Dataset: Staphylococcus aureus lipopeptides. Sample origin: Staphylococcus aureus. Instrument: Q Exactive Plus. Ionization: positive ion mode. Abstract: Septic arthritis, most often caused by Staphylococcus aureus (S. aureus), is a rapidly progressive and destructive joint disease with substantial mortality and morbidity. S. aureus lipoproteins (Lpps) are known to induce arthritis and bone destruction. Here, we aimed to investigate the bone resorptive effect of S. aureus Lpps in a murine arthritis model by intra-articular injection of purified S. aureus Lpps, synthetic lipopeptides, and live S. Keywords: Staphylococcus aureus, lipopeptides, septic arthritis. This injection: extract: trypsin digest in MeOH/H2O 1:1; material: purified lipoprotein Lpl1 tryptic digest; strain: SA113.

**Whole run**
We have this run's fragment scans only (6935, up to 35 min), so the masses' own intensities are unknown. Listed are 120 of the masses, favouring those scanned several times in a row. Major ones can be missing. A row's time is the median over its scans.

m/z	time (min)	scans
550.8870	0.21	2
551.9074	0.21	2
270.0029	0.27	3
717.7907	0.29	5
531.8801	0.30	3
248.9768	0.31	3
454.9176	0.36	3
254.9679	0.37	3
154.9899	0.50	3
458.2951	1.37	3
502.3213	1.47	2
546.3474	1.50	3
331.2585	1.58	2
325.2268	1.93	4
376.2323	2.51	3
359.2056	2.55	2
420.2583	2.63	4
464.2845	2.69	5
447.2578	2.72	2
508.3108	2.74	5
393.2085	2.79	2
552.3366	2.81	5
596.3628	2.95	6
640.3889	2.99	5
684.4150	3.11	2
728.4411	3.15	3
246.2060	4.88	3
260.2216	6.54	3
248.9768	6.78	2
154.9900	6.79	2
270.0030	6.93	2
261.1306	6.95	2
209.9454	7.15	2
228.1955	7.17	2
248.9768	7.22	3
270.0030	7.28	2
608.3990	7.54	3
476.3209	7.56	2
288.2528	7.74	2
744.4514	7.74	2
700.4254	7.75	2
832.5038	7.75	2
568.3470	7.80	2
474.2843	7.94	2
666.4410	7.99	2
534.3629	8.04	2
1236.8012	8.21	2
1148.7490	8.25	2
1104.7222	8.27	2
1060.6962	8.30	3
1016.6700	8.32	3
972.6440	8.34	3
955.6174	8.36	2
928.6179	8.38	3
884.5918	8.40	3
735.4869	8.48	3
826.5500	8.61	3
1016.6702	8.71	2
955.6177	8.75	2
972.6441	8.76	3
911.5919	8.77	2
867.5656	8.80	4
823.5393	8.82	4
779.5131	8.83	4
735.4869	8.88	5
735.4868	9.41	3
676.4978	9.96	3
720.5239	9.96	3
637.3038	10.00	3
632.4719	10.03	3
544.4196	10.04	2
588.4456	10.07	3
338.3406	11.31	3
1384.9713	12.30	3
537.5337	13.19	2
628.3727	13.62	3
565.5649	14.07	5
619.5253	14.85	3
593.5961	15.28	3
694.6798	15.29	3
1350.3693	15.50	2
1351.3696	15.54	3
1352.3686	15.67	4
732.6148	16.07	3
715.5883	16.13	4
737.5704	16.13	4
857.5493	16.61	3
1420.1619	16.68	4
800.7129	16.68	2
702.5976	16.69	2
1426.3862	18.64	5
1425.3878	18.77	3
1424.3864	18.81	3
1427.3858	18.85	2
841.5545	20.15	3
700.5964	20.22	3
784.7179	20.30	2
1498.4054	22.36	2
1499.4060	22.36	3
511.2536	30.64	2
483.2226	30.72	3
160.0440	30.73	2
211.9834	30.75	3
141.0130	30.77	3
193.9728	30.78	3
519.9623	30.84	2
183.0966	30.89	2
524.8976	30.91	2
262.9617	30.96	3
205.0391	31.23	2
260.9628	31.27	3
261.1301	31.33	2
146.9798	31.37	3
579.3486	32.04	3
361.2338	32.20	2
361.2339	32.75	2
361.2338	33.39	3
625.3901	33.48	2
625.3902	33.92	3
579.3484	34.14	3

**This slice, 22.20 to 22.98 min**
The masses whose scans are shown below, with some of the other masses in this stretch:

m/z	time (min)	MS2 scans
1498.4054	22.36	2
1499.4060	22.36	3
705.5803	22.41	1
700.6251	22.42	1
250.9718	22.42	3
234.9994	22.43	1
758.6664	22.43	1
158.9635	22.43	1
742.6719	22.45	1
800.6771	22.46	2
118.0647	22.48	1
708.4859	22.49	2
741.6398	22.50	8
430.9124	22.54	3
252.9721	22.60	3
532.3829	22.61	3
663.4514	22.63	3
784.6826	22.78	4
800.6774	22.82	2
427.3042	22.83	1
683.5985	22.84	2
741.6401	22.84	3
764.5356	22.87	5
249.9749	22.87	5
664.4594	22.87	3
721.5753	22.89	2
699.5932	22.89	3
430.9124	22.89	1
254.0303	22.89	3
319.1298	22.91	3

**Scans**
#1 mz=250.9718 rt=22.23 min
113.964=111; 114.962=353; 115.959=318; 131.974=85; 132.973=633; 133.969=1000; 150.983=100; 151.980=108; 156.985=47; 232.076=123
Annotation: Likely inorganic or metal-containing ion. Estimated probability 0.80.

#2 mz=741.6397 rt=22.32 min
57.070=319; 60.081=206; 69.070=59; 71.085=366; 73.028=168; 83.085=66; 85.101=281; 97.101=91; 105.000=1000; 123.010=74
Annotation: Low-mass fragments fit 97.101 C7H13+, 85.101 C6H13+, 83.085 C6H11+, 73.028 C3H5O2+, 71.085 C5H11+, 69.070 C5H9+, 60.081 C3H10N+, 57.070 C4H9+. No formula scored well. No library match.

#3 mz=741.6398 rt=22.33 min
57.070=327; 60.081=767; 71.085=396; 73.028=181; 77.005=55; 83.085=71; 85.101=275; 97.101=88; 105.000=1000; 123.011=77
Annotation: Low-mass fragments fit 97.101 C7H13+, 85.101 C6H13+, 83.085 C6H11+, 73.028 C3H5O2+, 71.085 C5H11+, 60.081 C3H10N+, 57.070 C4H9+. No formula scored well. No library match.

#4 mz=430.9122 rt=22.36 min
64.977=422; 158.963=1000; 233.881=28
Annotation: Likely salt cluster ion. Estimated probability 0.65.

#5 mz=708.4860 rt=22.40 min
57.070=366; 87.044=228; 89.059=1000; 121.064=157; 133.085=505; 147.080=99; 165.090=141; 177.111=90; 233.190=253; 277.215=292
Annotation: [M+NH4]+ of C36H66O12, probably Octoxynol-11, CC(C)(C)CC(C)(C)c1ccc(OCCOCCOCCOCCOCCOCCOCCOCCOCCOCCOCCO)cc1. Estimated probability 0.76. Class: Benzene and substituted derivatives.
Peak assignments: 277.215 C18H29O2+ (piece *CCOCCOc1ccc(C(C)(C)CC(C)(C)C)cc1); 233.190 C16H25O+ (piece *CCOc1ccc(C(C)(C)CC(C)(C)C)cc1); 177.111 C8H17O4+ (piece *CCOCCOCCOCCO); 165.090 C10H13O2+; 147.080 C10H11O+; 133.085 C6H13O3+ (piece *CCOCCOCCO); 121.064 C8H9O+; 89.059 C4H9O2+ (piece *CCOCCO); 87.044 C4H7O2+; 57.070 C4H9+ (piece *C(C)(C)C)
Ranked candidates for C36H66O12 [M+NH4]+: Octoxynol-11, CC(C)(C)CC(C)(C)c1ccc(OCCOCCOCCOCCOCCOCCOCCOCCOCCOCCOCCO)cc1 0.76; CCCCCCCCc1ccc(OCCOCCOCCOCCOCCOCCOCCOCCOCCOCCOCCO)cc1 0.03; none of these 0.21

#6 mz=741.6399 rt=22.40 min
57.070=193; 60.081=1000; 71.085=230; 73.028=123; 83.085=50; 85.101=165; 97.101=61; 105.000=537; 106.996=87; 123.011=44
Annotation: Low-mass fragments fit 97.101 C7H13+, 85.101 C6H13+, 73.028 C3H5O2+, 71.085 C5H11+, 60.081 C3H10N+, 57.070 C4H9+. No formula scored well. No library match.

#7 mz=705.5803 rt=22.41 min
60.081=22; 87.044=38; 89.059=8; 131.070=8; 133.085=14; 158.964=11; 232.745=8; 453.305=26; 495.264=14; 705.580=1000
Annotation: Low-mass fragments fit 133.085 C6H13O3+, 131.070 C6H11O3+, 89.059 C4H9O2+, 87.044 C4H7O2+, 60.081 C3H10N+. Possible markers: 133.085 (polyethylene glycol unit), 89.059 (polyethylene glycol unit). No formula scored well. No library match.

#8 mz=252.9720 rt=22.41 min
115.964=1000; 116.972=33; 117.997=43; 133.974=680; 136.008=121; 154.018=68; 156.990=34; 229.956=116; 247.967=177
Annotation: Likely inorganic or metal-containing ion. Estimated probability 0.80.

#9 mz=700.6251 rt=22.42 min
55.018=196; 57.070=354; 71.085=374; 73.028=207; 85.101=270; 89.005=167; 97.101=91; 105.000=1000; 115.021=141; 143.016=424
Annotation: Ion formula probably C42H86NO4S+. Estimated probability 0.52.
Peak assignments: 143.016 C6H7O2S+; 115.021 C5H7OS+; 105.000 C3H5O2S+; 97.101 C7H13+; 89.005 C3H5OS+; 85.101 C6H13+; 73.028 C3H5O2+; 71.085 C5H11+; 57.070 C4H9+; 55.018 C3H3O+
Ranked candidates for C42H82O4S [M+NH4]+: octadecyl 3-(3-octadecoxy-3-oxopropyl)sulfanylpropanoate, CCCCCCCCCCCCCCCCCCOC(=O)CCSCCC(=O)OCCCCCCCCCCCCCCCCCC 0.22; CC(C)CCCCCCCCCCCCCCCOC(=O)CCSCCC(=O)OCCCCCCCCCCCCCCCC(C)C 0.07; CCCCCCCCC(CCCCCCCC)COC(=O)CCSCCC(=O)OCC(CCCCCCCC)CCCCCCCC 0.05; CCCCCCCCCCC(CCCCCCCC)COC(=O)CCSCCC(=O)OCC(CCCCCC)CCCCCCCC 0.03; none of these 0.63

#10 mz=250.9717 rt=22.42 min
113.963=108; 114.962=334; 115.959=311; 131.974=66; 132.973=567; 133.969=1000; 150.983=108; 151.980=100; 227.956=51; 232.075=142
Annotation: Likely inorganic or metal-containing ion. Estimated probability 0.80.

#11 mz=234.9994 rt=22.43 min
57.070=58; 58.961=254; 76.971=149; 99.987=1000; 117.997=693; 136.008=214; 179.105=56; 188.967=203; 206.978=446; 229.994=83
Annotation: Likely inorganic or metal-containing ion. Estimated probability 0.80.

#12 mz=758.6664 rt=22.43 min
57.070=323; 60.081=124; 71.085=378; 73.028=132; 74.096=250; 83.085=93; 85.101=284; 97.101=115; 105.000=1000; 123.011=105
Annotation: Low-mass fragments fit 97.101 C7H13+, 85.101 C6H13+, 83.085 C6H11+, 74.096 C4H12N+, 73.028 C3H5O2+, 71.085 C5H11+, 60.081 C3H10N+, 57.070 C4H9+. Candidate ion formulas, none certain: C45H92NO5S+ 0.32. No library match.

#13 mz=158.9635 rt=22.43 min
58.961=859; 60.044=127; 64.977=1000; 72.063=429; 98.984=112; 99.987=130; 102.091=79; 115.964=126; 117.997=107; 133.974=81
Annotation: No formula scored well. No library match.

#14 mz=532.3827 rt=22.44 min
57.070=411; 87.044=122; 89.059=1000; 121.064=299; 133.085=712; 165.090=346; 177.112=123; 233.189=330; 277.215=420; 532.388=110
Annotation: [M+NH4]+ of C28H50O8, probably CC(C)(C)CC(C)(C)c1ccc(OCCOCCOCCOCCOCCOCCOCCO)cc1. Estimated probability 0.78. Class: Benzene and substituted derivatives.
Peak assignments: 532.388 C28H54NO8+ (precursor); 277.215 C18H29O2+ (piece *CCOCCOc1ccc(C(C)(C)CC(C)(C)C)cc1); 233.189 C16H25O+ (piece *CCOc1ccc(C(C)(C)CC(C)(C)C)cc1); 165.090 C10H13O2+; 121.064 C8H9O+; 87.044 C4H7O2+; 57.070 C4H9+ (piece *C(C)(C)C)
Ranked candidates for C28H50O8 [M+NH4]+: CC(C)(C)CC(C)(C)c1ccc(OCCOCCOCCOCCOCCOCCOCCO)cc1 0.78; none of these 0.22

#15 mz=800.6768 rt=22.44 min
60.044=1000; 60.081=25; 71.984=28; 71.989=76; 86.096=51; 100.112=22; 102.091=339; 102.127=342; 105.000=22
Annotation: Low-mass fragments fit 102.127 C6H16N+, 102.091 C5H12NO+, 86.096 C5H12N+, 60.044 C2H6NO+. No formula scored well. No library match.

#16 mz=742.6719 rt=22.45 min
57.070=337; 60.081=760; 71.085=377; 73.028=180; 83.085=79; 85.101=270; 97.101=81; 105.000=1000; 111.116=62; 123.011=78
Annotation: Low-mass fragments fit 111.116 C8H15+, 97.101 C7H13+, 85.101 C6H13+, 83.085 C6H11+, 73.028 C3H5O2+, 71.085 C5H11+, 60.081 C3H10N+, 57.070 C4H9+. Candidate ion formulas, none certain: C45H92NO4S+ 0.15. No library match.

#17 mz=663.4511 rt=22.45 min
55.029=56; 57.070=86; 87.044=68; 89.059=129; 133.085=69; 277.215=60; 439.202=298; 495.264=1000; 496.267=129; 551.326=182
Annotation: [M+H]+ of C42H63O4P, probably Tris(2,4-di-tert-butylphenyl)phosphate, CC(C)(C)c1ccc(OP(=O)(Oc2ccc(C(C)(C)C)cc2C(C)(C)C)Oc2ccc(C(C)(C)C)cc2C(C)(C)C)c(C(C)(C)C)c1. Estimated probability 0.80. Class: Organic phosphoric acids and derivatives.
Peak assignments: 551.326 C34H48O4P+; 495.264 C30H40O4P+; 439.202 C26H32O4P+; 57.070 C4H9+ (piece *C(C)(C)C)
Ranked candidates for C42H63O4P [M+H]+: Tris(2,4-di-tert-butylphenyl)phosphate, CC(C)(C)c1ccc(OP(=O)(Oc2ccc(C(C)(C)C)cc2C(C)(C)C)Oc2ccc(C(C)(C)C)cc2C(C)(C)C)c(C(C)(C)C)c1 0.80; none of these 0.20

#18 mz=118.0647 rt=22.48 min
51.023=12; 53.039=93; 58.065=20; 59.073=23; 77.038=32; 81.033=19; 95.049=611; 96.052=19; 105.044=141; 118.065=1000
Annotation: Ion formula probably C8H8N+.

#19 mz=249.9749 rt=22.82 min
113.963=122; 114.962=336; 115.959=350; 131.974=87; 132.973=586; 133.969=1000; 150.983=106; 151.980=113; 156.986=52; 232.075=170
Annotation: Likely inorganic or metal-containing ion. Estimated probability 0.80.

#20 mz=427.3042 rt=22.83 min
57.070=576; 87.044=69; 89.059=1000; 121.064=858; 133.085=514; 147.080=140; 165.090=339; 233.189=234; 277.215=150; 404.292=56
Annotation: [M+H]+ of C24H42O6; a weak lead is CC(C)(C)CC(C)(C)c1ccc(OCCOCCOCCOCCOCCO)cc1 or something close to it. Estimated probability 0.52. Class: Benzene and substituted derivatives.
Peak assignments: 277.215 C18H29O2+; 233.189 C16H25O+; 165.090 C10H13O2+; 147.080 C10H11O+; 121.064 C8H9O+; 87.044 C4H7O2+; 57.070 C4H9+
Ranked candidates for C24H42O6 [M+H]+: CC(C)(C)CC(C)(C)c1ccc(OCCOCCOCCOCCOCCO)cc1 0.40; none of these 0.60

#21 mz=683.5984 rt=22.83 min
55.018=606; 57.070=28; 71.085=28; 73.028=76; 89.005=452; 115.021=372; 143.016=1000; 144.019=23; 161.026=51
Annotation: Low-mass fragments fit 73.028 C3H5O2+, 55.018 C3H3O+. Candidate ion formulas, none certain: C42H83O4S+ 0.10. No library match.

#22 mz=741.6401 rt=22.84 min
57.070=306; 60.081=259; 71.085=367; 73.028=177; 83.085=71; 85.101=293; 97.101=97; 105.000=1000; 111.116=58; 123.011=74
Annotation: Low-mass fragments fit 111.116 C8H15+, 97.101 C7H13+, 85.101 C6H13+, 83.085 C6H11+, 73.028 C3H5O2+, 71.085 C5H11+, 60.081 C3H10N+, 57.070 C4H9+. No formula scored well. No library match.

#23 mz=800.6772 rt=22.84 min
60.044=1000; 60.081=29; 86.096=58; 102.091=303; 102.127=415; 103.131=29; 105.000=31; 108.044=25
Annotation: Low-mass fragments fit 102.127 C6H16N+, 102.091 C5H12NO+, 86.096 C5H12N+, 60.044 C2H6NO+. No formula scored well. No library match.

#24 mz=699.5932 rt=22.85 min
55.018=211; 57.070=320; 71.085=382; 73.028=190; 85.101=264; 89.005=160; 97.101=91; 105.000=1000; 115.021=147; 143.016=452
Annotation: Ion formula probably C42H83O5S+. A better scan would help confirm this. Estimated probability 0.71.
Peak assignments: 143.016 C6H7O2S+; 115.021 C5H7OS+; 105.000 C3H5O2S+; 97.101 C7H13+; 89.005 C3H5OS+; 85.101 C6H13+; 73.028 C3H5O2+; 71.085 C5H11+; 57.070 C4H9+; 55.018 C3H3O+
Ranked candidates for C42H82O5S [M+H]+: octadecyl 3-(3-octadecoxy-3-oxopropyl)sulfinylpropanoate, CCCCCCCCCCCCCCCCCCOC(=O)CCS(=O)CCC(=O)OCCCCCCCCCCCCCCCCCC 0.17; none of these 0.83

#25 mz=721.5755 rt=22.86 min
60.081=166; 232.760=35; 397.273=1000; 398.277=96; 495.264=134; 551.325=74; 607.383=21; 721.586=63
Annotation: Ion formula probably C42H82NaO5S+. Another ion of the same compound would help confirm this. Estimated probability 0.71.
Peak assignments: 397.273 C21H42NaO3S+

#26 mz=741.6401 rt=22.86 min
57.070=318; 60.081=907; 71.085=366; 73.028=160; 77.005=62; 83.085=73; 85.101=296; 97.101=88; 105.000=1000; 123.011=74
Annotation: Low-mass fragments fit 97.101 C7H13+, 85.101 C6H13+, 83.085 C6H11+, 73.028 C3H5O2+, 71.085 C5H11+, 60.081 C3H10N+, 57.070 C4H9+. No formula scored well. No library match.

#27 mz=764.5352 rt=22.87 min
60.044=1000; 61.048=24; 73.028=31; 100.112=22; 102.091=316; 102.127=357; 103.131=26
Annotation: Low-mass fragments fit 102.127 C6H16N+, 102.091 C5H12NO+, 60.044 C2H6NO+. No formula scored well. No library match.

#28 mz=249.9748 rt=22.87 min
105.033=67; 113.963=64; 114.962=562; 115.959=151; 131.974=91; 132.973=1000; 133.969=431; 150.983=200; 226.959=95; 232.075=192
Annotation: Likely inorganic or metal-containing ion. Estimated probability 0.80.

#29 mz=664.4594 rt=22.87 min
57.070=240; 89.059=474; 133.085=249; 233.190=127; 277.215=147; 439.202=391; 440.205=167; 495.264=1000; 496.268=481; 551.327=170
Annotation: Ion formula probably C34H66NO11+.

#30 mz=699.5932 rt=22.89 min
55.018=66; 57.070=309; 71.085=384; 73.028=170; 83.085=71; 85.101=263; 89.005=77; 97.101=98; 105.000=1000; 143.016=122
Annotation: Ion formula probably C42H83O5S+. Estimated probability 0.72.
Peak assignments: 143.016 C6H7O2S+; 105.000 C3H5O2S+; 97.101 C7H13+; 89.005 C3H5OS+; 85.101 C6H13+; 83.085 C6H11+; 73.028 C3H5O2+; 71.085 C5H11+; 57.070 C4H9+; 55.018 C3H3O+

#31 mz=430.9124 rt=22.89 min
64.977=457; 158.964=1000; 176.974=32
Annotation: Likely salt cluster ion. Estimated probability 0.65.

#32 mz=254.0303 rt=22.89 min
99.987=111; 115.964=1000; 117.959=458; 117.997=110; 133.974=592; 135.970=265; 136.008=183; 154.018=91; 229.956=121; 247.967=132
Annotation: Likely inorganic or metal-containing ion. Estimated probability 0.80.

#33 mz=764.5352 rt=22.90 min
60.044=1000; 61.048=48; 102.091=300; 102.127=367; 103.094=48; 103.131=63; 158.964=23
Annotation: Low-mass fragments fit 102.127 C6H16N+, 102.091 C5H12NO+, 60.044 C2H6NO+. No formula scored well. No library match.

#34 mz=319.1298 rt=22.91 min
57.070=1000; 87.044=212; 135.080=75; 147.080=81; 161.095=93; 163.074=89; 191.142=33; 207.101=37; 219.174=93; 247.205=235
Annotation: Candidate ion formulas, none certain: C14H24O6P+ 0.53; C19H20NaO3+ 0.09. Top candidate: [M+H]+ of C14H23O6P. Under C14H24O6P+: fragment formulas: 163.074 C10H11O2+, 161.095 C11H13O+, 147.080 C10H11O+, 135.080 C9H11O+, 87.044 C4H7O2+, 57.070 C4H9+. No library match.

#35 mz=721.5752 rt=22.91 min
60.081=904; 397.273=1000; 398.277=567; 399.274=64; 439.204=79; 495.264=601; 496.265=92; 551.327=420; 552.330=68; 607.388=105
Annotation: Ion formula probably C42H82NaO5S+. Another ion of the same compound would help confirm this. Much of the strong signal is not assigned to this ion.

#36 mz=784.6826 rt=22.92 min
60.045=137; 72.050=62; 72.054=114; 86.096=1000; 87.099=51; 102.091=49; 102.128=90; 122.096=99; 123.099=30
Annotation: Low-mass fragments fit 122.096 C8H12N+, 102.128 C6H16N+, 86.096 C5H12N+, 60.045 C2H6NO+. Possible markers: 86.096 (leucine or isoleucine immonium). No formula scored well. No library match.

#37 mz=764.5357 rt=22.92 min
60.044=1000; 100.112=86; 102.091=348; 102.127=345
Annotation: Low-mass fragments fit 102.127 C6H16N+, 102.091 C5H12NO+, 100.112 C6H14N+, 60.044 C2H6NO+. No formula scored well. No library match.

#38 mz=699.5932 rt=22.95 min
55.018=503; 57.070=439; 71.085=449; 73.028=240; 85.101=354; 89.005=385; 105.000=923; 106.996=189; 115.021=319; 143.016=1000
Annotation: Ion formula probably C42H83O5S+. A better scan would help confirm this. Estimated probability 0.71.
Peak assignments: 143.016 C6H7O2S+; 115.021 C5H7OS+; 105.000 C3H5O2S+; 89.005 C3H5OS+; 85.101 C6H13+; 73.028 C3H5O2+; 71.085 C5H11+; 57.070 C4H9+; 55.018 C3H3O+
Ranked candidates for C42H82O5S [M+H]+: octadecyl 3-(3-octadecoxy-3-oxopropyl)sulfinylpropanoate, CCCCCCCCCCCCCCCCCCOC(=O)CCS(=O)CCC(=O)OCCCCCCCCCCCCCCCCCC 0.17; none of these 0.83

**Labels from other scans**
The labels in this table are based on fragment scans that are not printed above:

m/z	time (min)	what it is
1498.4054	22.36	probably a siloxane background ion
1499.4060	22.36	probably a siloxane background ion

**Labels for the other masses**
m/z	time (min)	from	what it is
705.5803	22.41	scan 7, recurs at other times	no label (perhaps background, or a peak's tail)
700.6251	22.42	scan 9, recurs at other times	tentatively C42H86NO4S+ (perhaps background, or a peak's tail)
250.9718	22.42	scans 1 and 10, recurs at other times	probably an inorganic or metal-containing ion (perhaps background, or a peak's tail)
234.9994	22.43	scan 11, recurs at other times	probably an inorganic or metal-containing ion (perhaps background, or a peak's tail)
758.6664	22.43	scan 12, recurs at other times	no label (perhaps background, or a peak's tail)
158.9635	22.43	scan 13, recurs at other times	no label (perhaps background, or a peak's tail)
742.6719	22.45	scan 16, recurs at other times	no label (perhaps background, or a peak's tail)
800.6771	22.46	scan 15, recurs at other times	no label (perhaps background, or a peak's tail)
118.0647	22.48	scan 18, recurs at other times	tentatively C8H8N+ (perhaps background, or a peak's tail)
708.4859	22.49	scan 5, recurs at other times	likely Octoxynol-11, C36H66O12 [M+NH4]+, usually a lab contaminant (perhaps background, or a peak's tail)
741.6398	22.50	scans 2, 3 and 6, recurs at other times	no label (perhaps background, or a peak's tail)
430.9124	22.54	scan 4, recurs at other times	probably a salt cluster ion (perhaps background, or a peak's tail)
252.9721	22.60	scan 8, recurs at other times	probably an inorganic or metal-containing ion (perhaps background, or a peak's tail)
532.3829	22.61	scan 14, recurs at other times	likely CC(C)(C)CC(C)(C)c1ccc(OCCOCCOCCOCCOCCOCCOCCO)cc1, C28H50O8 [M+NH4]+, usually a lab contaminant (perhaps background, or a peak's tail)
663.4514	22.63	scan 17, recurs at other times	likely Tris(2,4-di-tert-butylphenyl)phosphate, C42H63O4P [M+H]+, usually a lab contaminant (perhaps background, or a peak's tail)
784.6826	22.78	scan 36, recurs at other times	no label (perhaps background, or a peak's tail)
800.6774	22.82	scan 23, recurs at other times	no label (perhaps background, or a peak's tail)
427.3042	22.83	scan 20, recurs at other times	tentatively CC(C)(C)CC(C)(C)c1ccc(OCCOCCOCCOCCOCCO)cc1 or an isomer, C24H42O6 [M+H]+, usually a lab contaminant (perhaps background, or a peak's tail)
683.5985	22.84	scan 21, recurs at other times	no label (perhaps background, or a peak's tail)
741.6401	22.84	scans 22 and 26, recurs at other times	no label (perhaps background, or a peak's tail)
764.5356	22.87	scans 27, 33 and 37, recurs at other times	no label (perhaps background, or a peak's tail)
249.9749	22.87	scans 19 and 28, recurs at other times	probably an inorganic or metal-containing ion (perhaps background, or a peak's tail)
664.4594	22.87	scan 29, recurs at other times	tentatively C34H66NO11+ (perhaps background, or a peak's tail)
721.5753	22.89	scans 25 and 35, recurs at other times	tentatively C42H82NaO5S+ (perhaps background, or a peak's tail)
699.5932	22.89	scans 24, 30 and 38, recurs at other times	tentatively C42H83O5S+ (perhaps background, or a peak's tail)
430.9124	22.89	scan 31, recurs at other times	probably a salt cluster ion (perhaps background, or a peak's tail)
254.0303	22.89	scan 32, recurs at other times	probably an inorganic or metal-containing ion (perhaps background, or a peak's tail)
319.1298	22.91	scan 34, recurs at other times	no label (perhaps background, or a peak's tail)